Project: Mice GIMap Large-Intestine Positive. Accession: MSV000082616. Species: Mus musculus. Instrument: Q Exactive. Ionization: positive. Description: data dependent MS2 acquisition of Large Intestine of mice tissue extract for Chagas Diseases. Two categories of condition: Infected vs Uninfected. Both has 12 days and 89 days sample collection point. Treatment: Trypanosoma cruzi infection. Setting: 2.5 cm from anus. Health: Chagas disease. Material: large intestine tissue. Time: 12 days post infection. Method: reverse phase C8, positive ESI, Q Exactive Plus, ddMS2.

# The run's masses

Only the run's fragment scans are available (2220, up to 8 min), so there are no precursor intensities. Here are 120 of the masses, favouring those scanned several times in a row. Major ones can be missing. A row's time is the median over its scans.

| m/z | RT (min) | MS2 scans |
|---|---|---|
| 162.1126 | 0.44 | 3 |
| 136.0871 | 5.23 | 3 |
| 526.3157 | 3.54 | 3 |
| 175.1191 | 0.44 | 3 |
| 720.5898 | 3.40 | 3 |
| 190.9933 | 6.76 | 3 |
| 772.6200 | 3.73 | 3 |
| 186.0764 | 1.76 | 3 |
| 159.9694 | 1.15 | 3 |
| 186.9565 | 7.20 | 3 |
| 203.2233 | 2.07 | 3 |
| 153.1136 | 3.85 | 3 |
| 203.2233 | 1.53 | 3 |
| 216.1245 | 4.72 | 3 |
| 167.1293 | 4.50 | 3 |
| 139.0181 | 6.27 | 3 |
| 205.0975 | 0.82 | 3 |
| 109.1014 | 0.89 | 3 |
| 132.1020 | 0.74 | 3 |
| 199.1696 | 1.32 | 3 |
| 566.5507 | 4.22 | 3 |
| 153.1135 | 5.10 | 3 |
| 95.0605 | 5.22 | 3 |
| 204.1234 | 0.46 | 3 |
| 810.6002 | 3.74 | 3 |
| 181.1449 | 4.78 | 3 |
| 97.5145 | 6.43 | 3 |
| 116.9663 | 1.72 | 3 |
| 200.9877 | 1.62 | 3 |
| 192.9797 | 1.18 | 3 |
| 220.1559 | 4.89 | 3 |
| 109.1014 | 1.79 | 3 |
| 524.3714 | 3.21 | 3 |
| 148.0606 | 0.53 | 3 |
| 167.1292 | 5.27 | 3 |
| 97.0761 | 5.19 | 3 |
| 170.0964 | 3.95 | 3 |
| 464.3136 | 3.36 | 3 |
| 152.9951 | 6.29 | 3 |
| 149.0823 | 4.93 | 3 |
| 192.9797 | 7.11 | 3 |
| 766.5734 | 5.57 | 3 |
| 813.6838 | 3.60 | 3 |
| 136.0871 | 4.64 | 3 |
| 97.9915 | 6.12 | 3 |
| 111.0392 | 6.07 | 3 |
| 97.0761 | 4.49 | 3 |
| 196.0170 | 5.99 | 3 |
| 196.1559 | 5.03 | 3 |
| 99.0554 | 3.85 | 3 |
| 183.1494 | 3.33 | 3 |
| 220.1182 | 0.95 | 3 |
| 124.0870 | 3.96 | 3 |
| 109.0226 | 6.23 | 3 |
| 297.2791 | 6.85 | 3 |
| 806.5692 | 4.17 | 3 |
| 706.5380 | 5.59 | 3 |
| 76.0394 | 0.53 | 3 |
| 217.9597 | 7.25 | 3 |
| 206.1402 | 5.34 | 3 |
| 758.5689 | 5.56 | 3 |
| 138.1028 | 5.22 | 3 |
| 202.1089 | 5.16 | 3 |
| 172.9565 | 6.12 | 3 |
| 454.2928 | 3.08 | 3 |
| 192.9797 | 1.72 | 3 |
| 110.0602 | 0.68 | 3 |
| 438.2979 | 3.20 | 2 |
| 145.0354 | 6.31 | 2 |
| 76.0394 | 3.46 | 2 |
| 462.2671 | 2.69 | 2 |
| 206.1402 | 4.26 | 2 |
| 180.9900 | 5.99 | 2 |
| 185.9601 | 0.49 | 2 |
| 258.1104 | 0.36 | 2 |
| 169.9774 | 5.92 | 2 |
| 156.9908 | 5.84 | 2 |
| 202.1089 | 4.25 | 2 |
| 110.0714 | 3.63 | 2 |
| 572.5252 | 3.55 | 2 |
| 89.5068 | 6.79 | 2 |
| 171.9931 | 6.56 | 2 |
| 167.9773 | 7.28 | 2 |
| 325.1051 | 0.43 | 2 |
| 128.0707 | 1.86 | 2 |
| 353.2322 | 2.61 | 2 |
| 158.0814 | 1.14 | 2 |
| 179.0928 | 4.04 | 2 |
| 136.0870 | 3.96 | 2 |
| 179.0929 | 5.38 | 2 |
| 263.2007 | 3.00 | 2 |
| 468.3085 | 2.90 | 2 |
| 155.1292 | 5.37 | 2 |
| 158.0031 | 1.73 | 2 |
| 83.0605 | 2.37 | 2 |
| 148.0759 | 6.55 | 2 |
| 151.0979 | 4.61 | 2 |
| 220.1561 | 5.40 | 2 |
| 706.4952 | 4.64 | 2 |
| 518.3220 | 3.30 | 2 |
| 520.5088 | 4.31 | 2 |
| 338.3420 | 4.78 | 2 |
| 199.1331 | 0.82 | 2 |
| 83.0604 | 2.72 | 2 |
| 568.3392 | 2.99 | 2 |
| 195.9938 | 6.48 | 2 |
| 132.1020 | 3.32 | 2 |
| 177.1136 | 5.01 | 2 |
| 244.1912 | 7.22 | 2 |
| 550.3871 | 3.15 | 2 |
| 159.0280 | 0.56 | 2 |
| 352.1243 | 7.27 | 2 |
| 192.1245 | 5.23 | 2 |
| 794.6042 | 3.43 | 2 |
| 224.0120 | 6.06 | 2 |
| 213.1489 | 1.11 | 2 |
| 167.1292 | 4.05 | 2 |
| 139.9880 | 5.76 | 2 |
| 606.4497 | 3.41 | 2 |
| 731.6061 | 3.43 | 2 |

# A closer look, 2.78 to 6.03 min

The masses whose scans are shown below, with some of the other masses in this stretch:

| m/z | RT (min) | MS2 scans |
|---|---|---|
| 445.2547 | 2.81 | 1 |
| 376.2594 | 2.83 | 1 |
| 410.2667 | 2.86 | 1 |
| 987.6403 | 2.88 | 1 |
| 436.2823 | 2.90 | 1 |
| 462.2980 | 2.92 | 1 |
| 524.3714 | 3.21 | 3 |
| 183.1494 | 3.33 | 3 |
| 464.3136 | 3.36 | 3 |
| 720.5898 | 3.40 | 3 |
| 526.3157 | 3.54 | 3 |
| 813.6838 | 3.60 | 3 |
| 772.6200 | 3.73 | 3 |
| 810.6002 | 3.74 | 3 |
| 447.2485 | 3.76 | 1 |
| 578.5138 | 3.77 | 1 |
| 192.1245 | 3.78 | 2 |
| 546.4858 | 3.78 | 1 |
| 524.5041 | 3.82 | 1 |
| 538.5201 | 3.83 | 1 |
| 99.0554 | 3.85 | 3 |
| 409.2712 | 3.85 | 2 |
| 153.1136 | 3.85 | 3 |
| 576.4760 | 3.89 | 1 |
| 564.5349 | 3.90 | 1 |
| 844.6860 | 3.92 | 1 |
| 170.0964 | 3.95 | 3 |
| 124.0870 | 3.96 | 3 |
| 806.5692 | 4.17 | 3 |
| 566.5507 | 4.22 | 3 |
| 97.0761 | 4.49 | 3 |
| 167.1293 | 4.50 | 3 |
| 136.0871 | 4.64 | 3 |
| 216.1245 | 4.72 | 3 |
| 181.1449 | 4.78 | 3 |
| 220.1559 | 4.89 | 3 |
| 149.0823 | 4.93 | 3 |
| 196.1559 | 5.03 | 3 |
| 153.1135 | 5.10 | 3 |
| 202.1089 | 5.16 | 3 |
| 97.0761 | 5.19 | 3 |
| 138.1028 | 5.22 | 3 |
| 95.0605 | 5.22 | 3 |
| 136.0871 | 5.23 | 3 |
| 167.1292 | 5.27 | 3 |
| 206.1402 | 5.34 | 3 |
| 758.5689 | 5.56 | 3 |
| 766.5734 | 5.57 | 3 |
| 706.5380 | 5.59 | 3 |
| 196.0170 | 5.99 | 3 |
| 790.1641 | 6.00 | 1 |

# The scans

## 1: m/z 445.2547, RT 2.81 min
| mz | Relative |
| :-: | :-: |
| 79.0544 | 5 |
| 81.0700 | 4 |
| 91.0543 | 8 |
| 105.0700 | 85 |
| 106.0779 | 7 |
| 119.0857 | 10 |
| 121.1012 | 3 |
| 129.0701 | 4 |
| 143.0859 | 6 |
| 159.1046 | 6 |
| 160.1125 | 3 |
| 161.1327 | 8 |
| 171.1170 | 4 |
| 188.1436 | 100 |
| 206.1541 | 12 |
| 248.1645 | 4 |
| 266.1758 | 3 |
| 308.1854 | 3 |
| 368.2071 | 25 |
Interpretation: Formula candidates: C21H37N2O8+ 0.53. If C21H37N2O8+: fragment formulas: 368.2071 C19H30NO6+, 248.1645 C15H22NO2+, 206.1541 C13H20NO+, 188.1436 C13H18N+, 161.1327 C12H17+, 143.0859 C11H11+, 119.0857 C9H11+, 105.0700 C8H9+, 91.0543 C7H7+, 79.0544 C6H7+.

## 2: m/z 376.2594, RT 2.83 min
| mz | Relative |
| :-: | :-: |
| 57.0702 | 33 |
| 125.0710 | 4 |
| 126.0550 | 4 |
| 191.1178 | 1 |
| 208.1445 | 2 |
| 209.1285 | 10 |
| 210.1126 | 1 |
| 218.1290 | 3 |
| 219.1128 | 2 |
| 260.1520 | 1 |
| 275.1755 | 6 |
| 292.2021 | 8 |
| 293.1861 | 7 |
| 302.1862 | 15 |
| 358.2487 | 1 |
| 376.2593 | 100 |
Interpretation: [M+H]+ of C21H33N3O3, probably CC(C)(C)C(=O)Nc1cc(NC(=O)C(C)(C)C)cc(NC(=O)C(C)(C)C)c1. Estimated probability 0.75. Likely class: Benzene and substituted derivatives.
Annotated peaks:
- 57.0702 C4H9+
- 125.0710 C6H9N2O+
- 126.0550 C6H8NO2+
- 208.1445 C11H18N3O+
- 209.1285 C11H17N2O2+
- 218.1290 C12H16N3O+
- 219.1128 C12H15N2O2+
- 275.1755 C16H23N2O2+
- 292.2021 C16H26N3O2+ (loss of C5H8O)
- 293.1861 C16H25N2O3+ (loss of C5H9N)
- 302.1862 C17H24N3O2+ (loss of C4H10O)
- 376.2593 C21H34N3O3+ (precursor)
Chance of each structure for C21H33N3O3 [M+H]+:
- CC(C)(C)C(=O)Nc1cc(NC(=O)C(C)(C)C)cc(NC(=O)C(C)(C)C)c1 (75%)
- other (25%)

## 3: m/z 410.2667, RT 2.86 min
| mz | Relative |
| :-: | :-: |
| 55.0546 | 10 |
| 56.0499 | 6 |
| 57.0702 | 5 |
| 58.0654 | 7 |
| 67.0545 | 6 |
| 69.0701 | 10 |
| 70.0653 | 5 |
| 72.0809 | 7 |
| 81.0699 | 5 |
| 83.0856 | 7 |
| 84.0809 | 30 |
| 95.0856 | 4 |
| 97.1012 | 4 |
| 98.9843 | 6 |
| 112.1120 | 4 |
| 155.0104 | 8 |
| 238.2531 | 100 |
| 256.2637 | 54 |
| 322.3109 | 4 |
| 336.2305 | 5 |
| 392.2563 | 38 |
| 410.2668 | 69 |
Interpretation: Likely the lipid LPE O-14:1 (C19H40NO6P, [M+H]+). Estimated probability 0.89.
Annotated peaks:
- 55.0546 C4H7+
- 56.0499 C3H6N+
- 57.0702 C4H9+
- 58.0654 C3H8N+
- 67.0545 C5H7+
- 69.0701 C5H9+
- 70.0653 C4H8N+
- 72.0809 C4H10N+
- 81.0699 C6H9+
- 83.0856 C6H11+
- 84.0809 C5H10N+
- 95.0856 C7H11+
- 97.1012 C7H13+
- 98.9843 H4O4P+
- 112.1120 C7H14N+
- 155.0104 C3H8O5P+
- 238.2531 C16H32N+
- 256.2637 C16H34NO+
- 336.2305 C16H35NO4P+ (loss of C3H6O2)
- 392.2563 C19H39NO5P+ (loss of H2O)
- 410.2668 C19H41NO6P+ (precursor)

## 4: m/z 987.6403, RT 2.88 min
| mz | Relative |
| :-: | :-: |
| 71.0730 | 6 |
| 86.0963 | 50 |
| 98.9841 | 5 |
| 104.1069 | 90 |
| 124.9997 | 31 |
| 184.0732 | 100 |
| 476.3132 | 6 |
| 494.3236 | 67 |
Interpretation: Best ion formula, uncertain: C48H97N2O14P2+. Estimated probability 0.88. Likely class: Glycerophospholipids.
Annotated peaks:
- 86.0963 C5H12N+
- 98.9841 H4O4P+
- 104.1069 C5H14NO+
- 124.9997 C2H6O4P+
- 184.0732 C5H15NO4P+
- 476.3132 C24H47NO6P+
- 494.3236 C24H49NO7P+

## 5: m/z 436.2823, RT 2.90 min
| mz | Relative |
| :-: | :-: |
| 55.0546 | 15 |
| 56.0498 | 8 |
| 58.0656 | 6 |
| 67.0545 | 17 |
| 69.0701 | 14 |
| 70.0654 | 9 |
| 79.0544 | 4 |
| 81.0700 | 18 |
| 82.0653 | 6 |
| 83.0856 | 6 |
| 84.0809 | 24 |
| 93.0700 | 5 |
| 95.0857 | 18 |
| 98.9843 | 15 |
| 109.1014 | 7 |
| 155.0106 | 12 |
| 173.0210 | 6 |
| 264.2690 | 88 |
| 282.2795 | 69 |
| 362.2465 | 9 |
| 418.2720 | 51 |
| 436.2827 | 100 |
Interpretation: Likely the lipid LPE O-16:2 (C21H42NO6P, [M+H]+). Estimated probability 0.76.
Annotated peaks:
- 55.0546 C4H7+
- 56.0498 C3H6N+
- 58.0656 C3H8N+
- 67.0545 C5H7+
- 69.0701 C5H9+
- 70.0654 C4H8N+
- 79.0544 C6H7+
- 81.0700 C6H9+
- 82.0653 C5H8N+
- 83.0856 C6H11+
- 84.0809 C5H10N+
- 93.0700 C7H9+
- 95.0857 C7H11+
- 98.9843 H4O4P+
- 109.1014 C8H13+
- 155.0106 C3H8O5P+
- 173.0210 C3H10O6P+
- 264.2690 C18H34N+
- 282.2795 C18H36NO+
- 362.2465 C18H37NO4P+ (loss of C3H6O2)
- 418.2720 C21H41NO5P+ (loss of H2O)
- 436.2827 C21H43NO6P+ (precursor)

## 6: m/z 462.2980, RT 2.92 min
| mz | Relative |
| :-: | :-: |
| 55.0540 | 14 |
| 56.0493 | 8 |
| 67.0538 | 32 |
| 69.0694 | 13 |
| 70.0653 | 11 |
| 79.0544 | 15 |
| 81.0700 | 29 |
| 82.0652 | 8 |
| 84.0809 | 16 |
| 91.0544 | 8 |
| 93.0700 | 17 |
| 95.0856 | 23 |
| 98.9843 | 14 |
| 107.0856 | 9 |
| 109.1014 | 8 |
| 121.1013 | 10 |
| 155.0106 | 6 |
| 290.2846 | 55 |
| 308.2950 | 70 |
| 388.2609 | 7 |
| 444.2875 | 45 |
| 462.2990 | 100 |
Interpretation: Likely the lipid LPE O-18:3 (C23H44NO6P, [M+H]+). Estimated probability 0.84.
Annotated peaks:
- 55.0540 C4H7+
- 56.0493 C3H6N+
- 67.0538 C5H7+
- 69.0694 C5H9+
- 70.0653 C4H8N+
- 79.0544 C6H7+
- 81.0700 C6H9+
- 82.0652 C5H8N+
- 84.0809 C5H10N+
- 91.0544 C7H7+
- 93.0700 C7H9+
- 95.0856 C7H11+
- 98.9843 H4O4P+
- 107.0856 C8H11+
- 109.1014 C8H13+
- 121.1013 C9H13+
- 155.0106 C3H8O5P+
- 290.2846 C20H36N+
- 308.2950 C20H38NO+
- 388.2609 C20H39NO4P+ (loss of C3H6O2)
- 444.2875 C23H43NO5P+ (loss of H2O)
- 462.2990 C23H45NO6P+ (precursor)

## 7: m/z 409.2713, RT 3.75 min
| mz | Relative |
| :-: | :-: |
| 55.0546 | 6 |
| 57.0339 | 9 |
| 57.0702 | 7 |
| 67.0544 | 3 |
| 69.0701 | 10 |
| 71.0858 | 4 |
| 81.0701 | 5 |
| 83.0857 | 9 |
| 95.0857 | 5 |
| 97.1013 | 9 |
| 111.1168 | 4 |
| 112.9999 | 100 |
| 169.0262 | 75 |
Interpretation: C20H42O6P+; most likely C20H41O6P as [M+H]+. No structure assigned. Estimated probability 0.90.
Annotated peaks:
- 55.0546 C4H7+
- 57.0339 C3H5O+
- 57.0702 C4H9+
- 69.0701 C5H9+
- 71.0858 C5H11+
- 81.0701 C6H9+
- 83.0857 C6H11+
- 95.0857 C7H11+
- 97.1013 C7H13+
- 112.9999 CH6O4P+
- 169.0262 C4H10O5P+
Chance of each structure for C20H41O6P [M+H]+:
- CCCCCCCCCCCCCCCC1OCC(COP(=O)(O)OC)O1 (in silico) (19%)
- other (81%)

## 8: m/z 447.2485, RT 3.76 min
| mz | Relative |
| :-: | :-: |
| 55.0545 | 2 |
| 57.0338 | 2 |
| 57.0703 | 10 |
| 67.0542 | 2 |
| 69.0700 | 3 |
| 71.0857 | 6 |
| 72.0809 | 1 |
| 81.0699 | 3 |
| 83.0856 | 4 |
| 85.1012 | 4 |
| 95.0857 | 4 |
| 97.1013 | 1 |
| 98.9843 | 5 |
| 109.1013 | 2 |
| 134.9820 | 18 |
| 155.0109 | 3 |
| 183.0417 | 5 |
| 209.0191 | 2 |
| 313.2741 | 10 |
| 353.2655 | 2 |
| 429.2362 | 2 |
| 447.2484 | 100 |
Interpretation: [M+Na]+ of C20H41O7P; a weak lead is CCCCCCCCCCCCCCCC(=O)OCC(O)COP(=O)(O)OC or something close to it. Estimated probability 0.52. Likely class: Glycerophospholipids.
Annotated peaks:
- 55.0545 C4H7+
- 57.0338 C3H5O+
- 57.0703 C4H9+
- 67.0542 C5H7+
- 69.0700 C5H9+
- 71.0857 C5H11+
- 81.0699 C6H9+
- 83.0856 C6H11+
- 85.1012 C6H13+
- 95.0857 C7H11+
- 97.1013 C7H13+
- 109.1013 C8H13+
- 134.9820 CH5NaO4P+
- 209.0191 C4H11NaO6P+
- 313.2741 C19H37O3+
- 353.2655 C19H38NaO4+ (loss of CH3O3P)
- 447.2484 C20H41NaO7P+ (precursor)

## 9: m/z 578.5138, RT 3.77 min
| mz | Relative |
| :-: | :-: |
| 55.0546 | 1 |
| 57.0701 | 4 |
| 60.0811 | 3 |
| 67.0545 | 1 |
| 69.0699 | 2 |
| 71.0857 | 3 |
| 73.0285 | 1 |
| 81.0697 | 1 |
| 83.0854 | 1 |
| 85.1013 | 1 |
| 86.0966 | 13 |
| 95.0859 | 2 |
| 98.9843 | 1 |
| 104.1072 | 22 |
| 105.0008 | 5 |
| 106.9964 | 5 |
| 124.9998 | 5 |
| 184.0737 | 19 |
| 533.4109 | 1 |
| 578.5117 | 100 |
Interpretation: Small ions: 104.1072 C5H14NO+, 95.0859 C7H11+, 86.0966 C5H12N+, 83.0854 C6H11+, 81.0697 C6H9+, 73.0285 C3H5O2+, 71.0857 C5H11+, 69.0699 C5H9+, 60.0811 C3H10N+, 57.0701 C4H9+. Possible markers: 104.1072 (choline).

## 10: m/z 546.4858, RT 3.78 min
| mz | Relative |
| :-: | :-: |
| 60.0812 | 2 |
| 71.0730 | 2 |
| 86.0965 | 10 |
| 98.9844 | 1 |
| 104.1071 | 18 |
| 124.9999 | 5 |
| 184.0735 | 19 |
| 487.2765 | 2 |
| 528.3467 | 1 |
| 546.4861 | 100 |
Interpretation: Small ions: 104.1071 C5H14NO+, 86.0965 C5H12N+, 60.0812 C3H10N+. Possible markers: 104.1071 (choline).

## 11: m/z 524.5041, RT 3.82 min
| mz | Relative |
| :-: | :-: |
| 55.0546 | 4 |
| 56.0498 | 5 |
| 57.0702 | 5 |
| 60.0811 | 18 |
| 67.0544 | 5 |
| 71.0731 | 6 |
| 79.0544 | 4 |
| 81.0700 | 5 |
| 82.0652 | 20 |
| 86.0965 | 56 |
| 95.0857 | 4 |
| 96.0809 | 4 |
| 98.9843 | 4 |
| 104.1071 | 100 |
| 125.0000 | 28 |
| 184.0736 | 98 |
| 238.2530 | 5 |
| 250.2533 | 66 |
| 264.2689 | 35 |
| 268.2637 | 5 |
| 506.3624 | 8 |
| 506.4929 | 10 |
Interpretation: Level 3: Cer 33:1;O2 | C33H65NO3 | [M+H]+. Only the total of carbons and double bonds is known.
Annotated peaks:
- 56.0498 C3H6N+
- 57.0702 C4H9+
- 67.0544 C5H7+
- 81.0700 C6H9+
- 82.0652 C5H8N+
- 95.0857 C7H11+
- 96.0809 C6H10N+
- 238.2530 C16H32N+
- 250.2533 C17H32N+
- 264.2689 C18H34N+
- 268.2637 C17H34NO+
- 506.4929 C33H64NO2+ (loss of H2O)

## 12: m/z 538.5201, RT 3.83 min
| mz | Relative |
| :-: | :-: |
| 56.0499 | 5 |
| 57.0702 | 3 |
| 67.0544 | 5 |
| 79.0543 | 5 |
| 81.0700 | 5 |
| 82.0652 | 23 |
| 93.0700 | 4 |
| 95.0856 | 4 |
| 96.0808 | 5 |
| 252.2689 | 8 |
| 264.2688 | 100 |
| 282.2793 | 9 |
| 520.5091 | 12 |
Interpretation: Fragments are those of a ceramide. Mass fits Cer 18:1;O2/16:0, C34H67NO3, as [M+H]+. Double-bond positions are not determined.
Annotated peaks:
- 56.0499 C3H6N+
- 67.0544 C5H7+
- 79.0543 C6H7+
- 81.0700 C6H9+
- 82.0652 C5H8N+
- 93.0700 C7H9+
- 95.0856 C7H11+
- 96.0808 C6H10N+
- 252.2689 C17H34N+
- 264.2688 C18H34N+
- 282.2793 C18H36NO+
- 520.5091 C34H66NO2+ (loss of H2O)

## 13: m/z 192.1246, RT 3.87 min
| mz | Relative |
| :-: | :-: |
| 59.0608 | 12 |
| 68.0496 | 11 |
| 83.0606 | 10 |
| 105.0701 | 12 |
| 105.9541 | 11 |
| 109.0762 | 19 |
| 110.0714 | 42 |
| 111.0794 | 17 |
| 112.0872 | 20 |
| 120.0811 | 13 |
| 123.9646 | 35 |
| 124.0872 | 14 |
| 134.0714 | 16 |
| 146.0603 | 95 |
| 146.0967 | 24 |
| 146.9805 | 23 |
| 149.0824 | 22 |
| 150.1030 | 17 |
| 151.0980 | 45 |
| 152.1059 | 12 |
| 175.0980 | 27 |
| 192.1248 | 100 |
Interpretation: Best ion formula, uncertain: C9H14N5+. Estimated probability 0.57.
Annotated peaks:
- 59.0608 C2H7N2+
- 68.0496 C4H6N+
- 83.0606 C4H7N2+
- 109.0762 C6H9N2+ (loss of C3H5N3)
- 110.0714 C5H8N3+ (loss of C4H6N2)
- 112.0872 C5H10N3+ (loss of C4H4N2)
- 124.0872 C6H10N3+ (loss of C3H4N2)
- 134.0714 C7H8N3+ (loss of C2H6N2)
- 149.0824 C7H9N4+ (loss of C2H5N)
- 150.1030 C8H12N3+ (loss of CH2N2)
- 151.0980 C7H11N4+ (loss of C2H3N)
- 152.1059 C7H12N4+•
- 175.0980 C9H11N4+ (loss of NH3)
- 192.1248 C9H14N5+ (precursor)

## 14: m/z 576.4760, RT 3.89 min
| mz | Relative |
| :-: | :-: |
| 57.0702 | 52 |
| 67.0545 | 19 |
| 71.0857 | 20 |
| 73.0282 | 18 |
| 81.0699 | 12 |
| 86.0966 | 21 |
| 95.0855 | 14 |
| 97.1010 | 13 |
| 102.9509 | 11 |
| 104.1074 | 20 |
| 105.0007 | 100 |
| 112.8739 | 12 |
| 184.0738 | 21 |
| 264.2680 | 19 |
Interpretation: Elutes with scan 12, and together they fit one molecule, C34H67NO3, as [M+H]+ there and [M+K]+ here. The ion is then C34H67KNO3+.
Annotated peaks:
- 57.0702 C4H9+
- 67.0545 C5H7+
- 71.0857 C5H11+
- 73.0282 C3H5O2+
- 81.0699 C6H9+
- 86.0966 C5H12N+
- 95.0855 C7H11+
- 97.1010 C7H13+
- 104.1074 C5H14NO+
- 264.2680 C18H34N+

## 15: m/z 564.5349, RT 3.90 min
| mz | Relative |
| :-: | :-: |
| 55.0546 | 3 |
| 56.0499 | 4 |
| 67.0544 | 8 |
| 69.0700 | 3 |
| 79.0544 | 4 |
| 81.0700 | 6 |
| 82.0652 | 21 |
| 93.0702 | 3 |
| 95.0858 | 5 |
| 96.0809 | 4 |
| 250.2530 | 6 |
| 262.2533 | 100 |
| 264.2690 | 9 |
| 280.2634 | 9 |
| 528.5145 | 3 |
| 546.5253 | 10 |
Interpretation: A weak lead: Cer 36:2;O2, C36H69NO3, [M+H]+. Estimated probability 0.53.
Annotated peaks:
- 56.0499 C3H6N+
- 67.0544 C5H7+
- 81.0700 C6H9+
- 82.0652 C5H8N+
- 95.0858 C7H11+
- 96.0809 C6H10N+
- 250.2530 C17H32N+
- 262.2533 C18H32N+
- 264.2690 C18H34N+
- 280.2634 C18H34NO+
- 546.5253 C36H68NO2+ (loss of H2O)

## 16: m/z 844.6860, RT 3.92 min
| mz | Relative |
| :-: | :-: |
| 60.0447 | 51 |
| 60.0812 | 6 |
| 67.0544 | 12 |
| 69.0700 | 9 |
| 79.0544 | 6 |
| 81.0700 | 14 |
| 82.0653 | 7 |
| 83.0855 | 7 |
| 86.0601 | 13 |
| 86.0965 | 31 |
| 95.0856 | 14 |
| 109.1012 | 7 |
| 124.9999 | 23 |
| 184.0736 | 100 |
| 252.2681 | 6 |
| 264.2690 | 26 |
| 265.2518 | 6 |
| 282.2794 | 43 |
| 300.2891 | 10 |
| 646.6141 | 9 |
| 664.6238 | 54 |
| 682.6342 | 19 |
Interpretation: Neutral losses: C6H10O5 to 682.6342, C6H12O6 to 664.6238. Small ions: 109.1012 C8H13+, 95.0856 C7H11+, 86.0965 C5H12N+, 86.0601 C4H8NO+, 83.0855 C6H11+, 82.0653 C5H8N+, 81.0700 C6H9+, 79.0544 C6H7+, 69.0700 C5H9+, 67.0544 C5H7+, 60.0812 C3H10N+, 60.0447 C2H6NO+.

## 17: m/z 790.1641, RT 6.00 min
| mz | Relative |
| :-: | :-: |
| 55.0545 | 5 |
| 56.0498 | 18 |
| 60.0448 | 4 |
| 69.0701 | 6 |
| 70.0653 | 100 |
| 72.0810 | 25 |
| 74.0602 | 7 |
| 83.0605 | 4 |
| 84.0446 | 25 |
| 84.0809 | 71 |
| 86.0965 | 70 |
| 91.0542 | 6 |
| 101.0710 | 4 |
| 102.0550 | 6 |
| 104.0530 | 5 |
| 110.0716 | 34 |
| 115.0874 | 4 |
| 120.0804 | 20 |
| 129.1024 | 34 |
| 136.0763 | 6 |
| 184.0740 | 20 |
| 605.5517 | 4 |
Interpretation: Small ions: 136.0763 C8H10NO+, 129.1024 C6H13N2O+, 120.0804 C8H10N+, 110.0716 C5H8N3+, 102.0550 C4H8NO2+, 91.0542 C7H7+, 86.0965 C5H12N+, 84.0809 C5H10N+, 84.0446 C4H6NO+, 74.0602 C3H8NO+, 72.0810 C4H10N+, 70.0653 C4H8N+, 69.0701 C5H9+, 56.0498 C3H6N+. Possible markers: 120.0804 (phenylalanine immonium), 110.0716 (histidine immonium), 84.0809 (lysine or pipecolate immonium).

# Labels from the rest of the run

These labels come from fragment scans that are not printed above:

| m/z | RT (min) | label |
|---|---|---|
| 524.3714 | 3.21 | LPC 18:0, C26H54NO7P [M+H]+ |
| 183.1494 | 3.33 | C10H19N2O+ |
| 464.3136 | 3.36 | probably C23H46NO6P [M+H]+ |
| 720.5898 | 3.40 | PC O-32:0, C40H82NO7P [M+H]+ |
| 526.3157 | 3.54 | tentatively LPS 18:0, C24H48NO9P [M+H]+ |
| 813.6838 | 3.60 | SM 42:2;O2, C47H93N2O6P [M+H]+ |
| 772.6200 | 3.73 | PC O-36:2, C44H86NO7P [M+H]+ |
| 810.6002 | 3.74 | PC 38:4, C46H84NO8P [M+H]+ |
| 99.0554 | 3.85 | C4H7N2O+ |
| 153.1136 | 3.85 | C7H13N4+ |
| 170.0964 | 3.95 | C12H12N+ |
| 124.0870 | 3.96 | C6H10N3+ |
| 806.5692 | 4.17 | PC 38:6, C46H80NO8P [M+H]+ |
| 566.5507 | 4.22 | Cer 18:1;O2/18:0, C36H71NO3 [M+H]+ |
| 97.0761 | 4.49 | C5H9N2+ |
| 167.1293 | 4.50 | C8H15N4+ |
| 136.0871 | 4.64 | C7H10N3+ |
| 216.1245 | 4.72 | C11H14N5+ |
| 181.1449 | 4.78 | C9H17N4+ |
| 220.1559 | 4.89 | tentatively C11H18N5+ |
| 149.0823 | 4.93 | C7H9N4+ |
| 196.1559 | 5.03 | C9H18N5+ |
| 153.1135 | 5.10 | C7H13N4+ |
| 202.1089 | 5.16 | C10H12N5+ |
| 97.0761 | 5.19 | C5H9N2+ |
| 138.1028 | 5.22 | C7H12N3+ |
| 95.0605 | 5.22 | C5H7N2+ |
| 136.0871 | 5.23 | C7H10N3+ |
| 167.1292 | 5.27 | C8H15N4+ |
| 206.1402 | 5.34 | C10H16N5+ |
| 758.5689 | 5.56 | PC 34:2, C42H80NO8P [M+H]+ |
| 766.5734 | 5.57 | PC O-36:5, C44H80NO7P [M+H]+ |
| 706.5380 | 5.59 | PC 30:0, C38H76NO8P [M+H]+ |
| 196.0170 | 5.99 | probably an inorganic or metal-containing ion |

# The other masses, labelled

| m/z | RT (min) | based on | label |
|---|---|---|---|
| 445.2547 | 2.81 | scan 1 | no label |
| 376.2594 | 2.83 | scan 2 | likely CC(C)(C)C(=O)Nc1cc(NC(=O)C(C)(C)C)cc(NC(=O)C(C)(C)C)c1, C21H33N3O3 [M+H]+, usually a lab contaminant |
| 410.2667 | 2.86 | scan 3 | likely LPE O-14:1, C19H40NO6P [M+H]+ |
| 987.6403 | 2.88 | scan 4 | tentatively C48H97N2O14P2+ |
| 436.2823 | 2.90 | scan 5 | likely LPE O-16:2, C21H42NO6P [M+H]+ |
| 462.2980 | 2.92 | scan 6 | likely LPE O-18:3, C23H44NO6P [M+H]+ |
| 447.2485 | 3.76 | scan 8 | tentatively CCCCCCCCCCCCCCCC(=O)OCC(O)COP(=O)(O)OC or an isomer, C20H41O7P [M+Na]+ |
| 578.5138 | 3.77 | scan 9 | no label |
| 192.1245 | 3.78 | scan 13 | tentatively C9H14N5+ |
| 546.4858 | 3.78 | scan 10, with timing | probably [M+Na]+ of the molecule that gives 524.5041 (Cer 33:1;O2) |
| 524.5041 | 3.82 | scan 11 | Cer 33:1;O2, C33H65NO3 [M+H]+ |
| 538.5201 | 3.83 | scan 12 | Cer 18:1;O2/16:0, C34H67NO3 [M+H]+ |
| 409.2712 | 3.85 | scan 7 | probably C20H41O6P [M+H]+ |
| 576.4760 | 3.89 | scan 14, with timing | probably [M+K]+ of the molecule that gives 538.5201 (Cer 18:1;O2/16:0) |
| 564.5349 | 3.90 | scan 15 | tentatively Cer 36:2;O2, C36H69NO3 [M+H]+ |
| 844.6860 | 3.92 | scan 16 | no label |
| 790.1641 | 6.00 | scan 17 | no label |

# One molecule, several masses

- At 3.82 min, 2 masses probably come from one molecule, Cer 33:1;O2 (C33H65NO3): 524.5041 [M+H]+ and 546.4858 [M+Na]+.
- At 3.83 min, 2 masses probably come from one molecule, Cer 18:1;O2/16:0 (C34H67NO3): 538.5201 [M+H]+ and 576.4760 [M+K]+.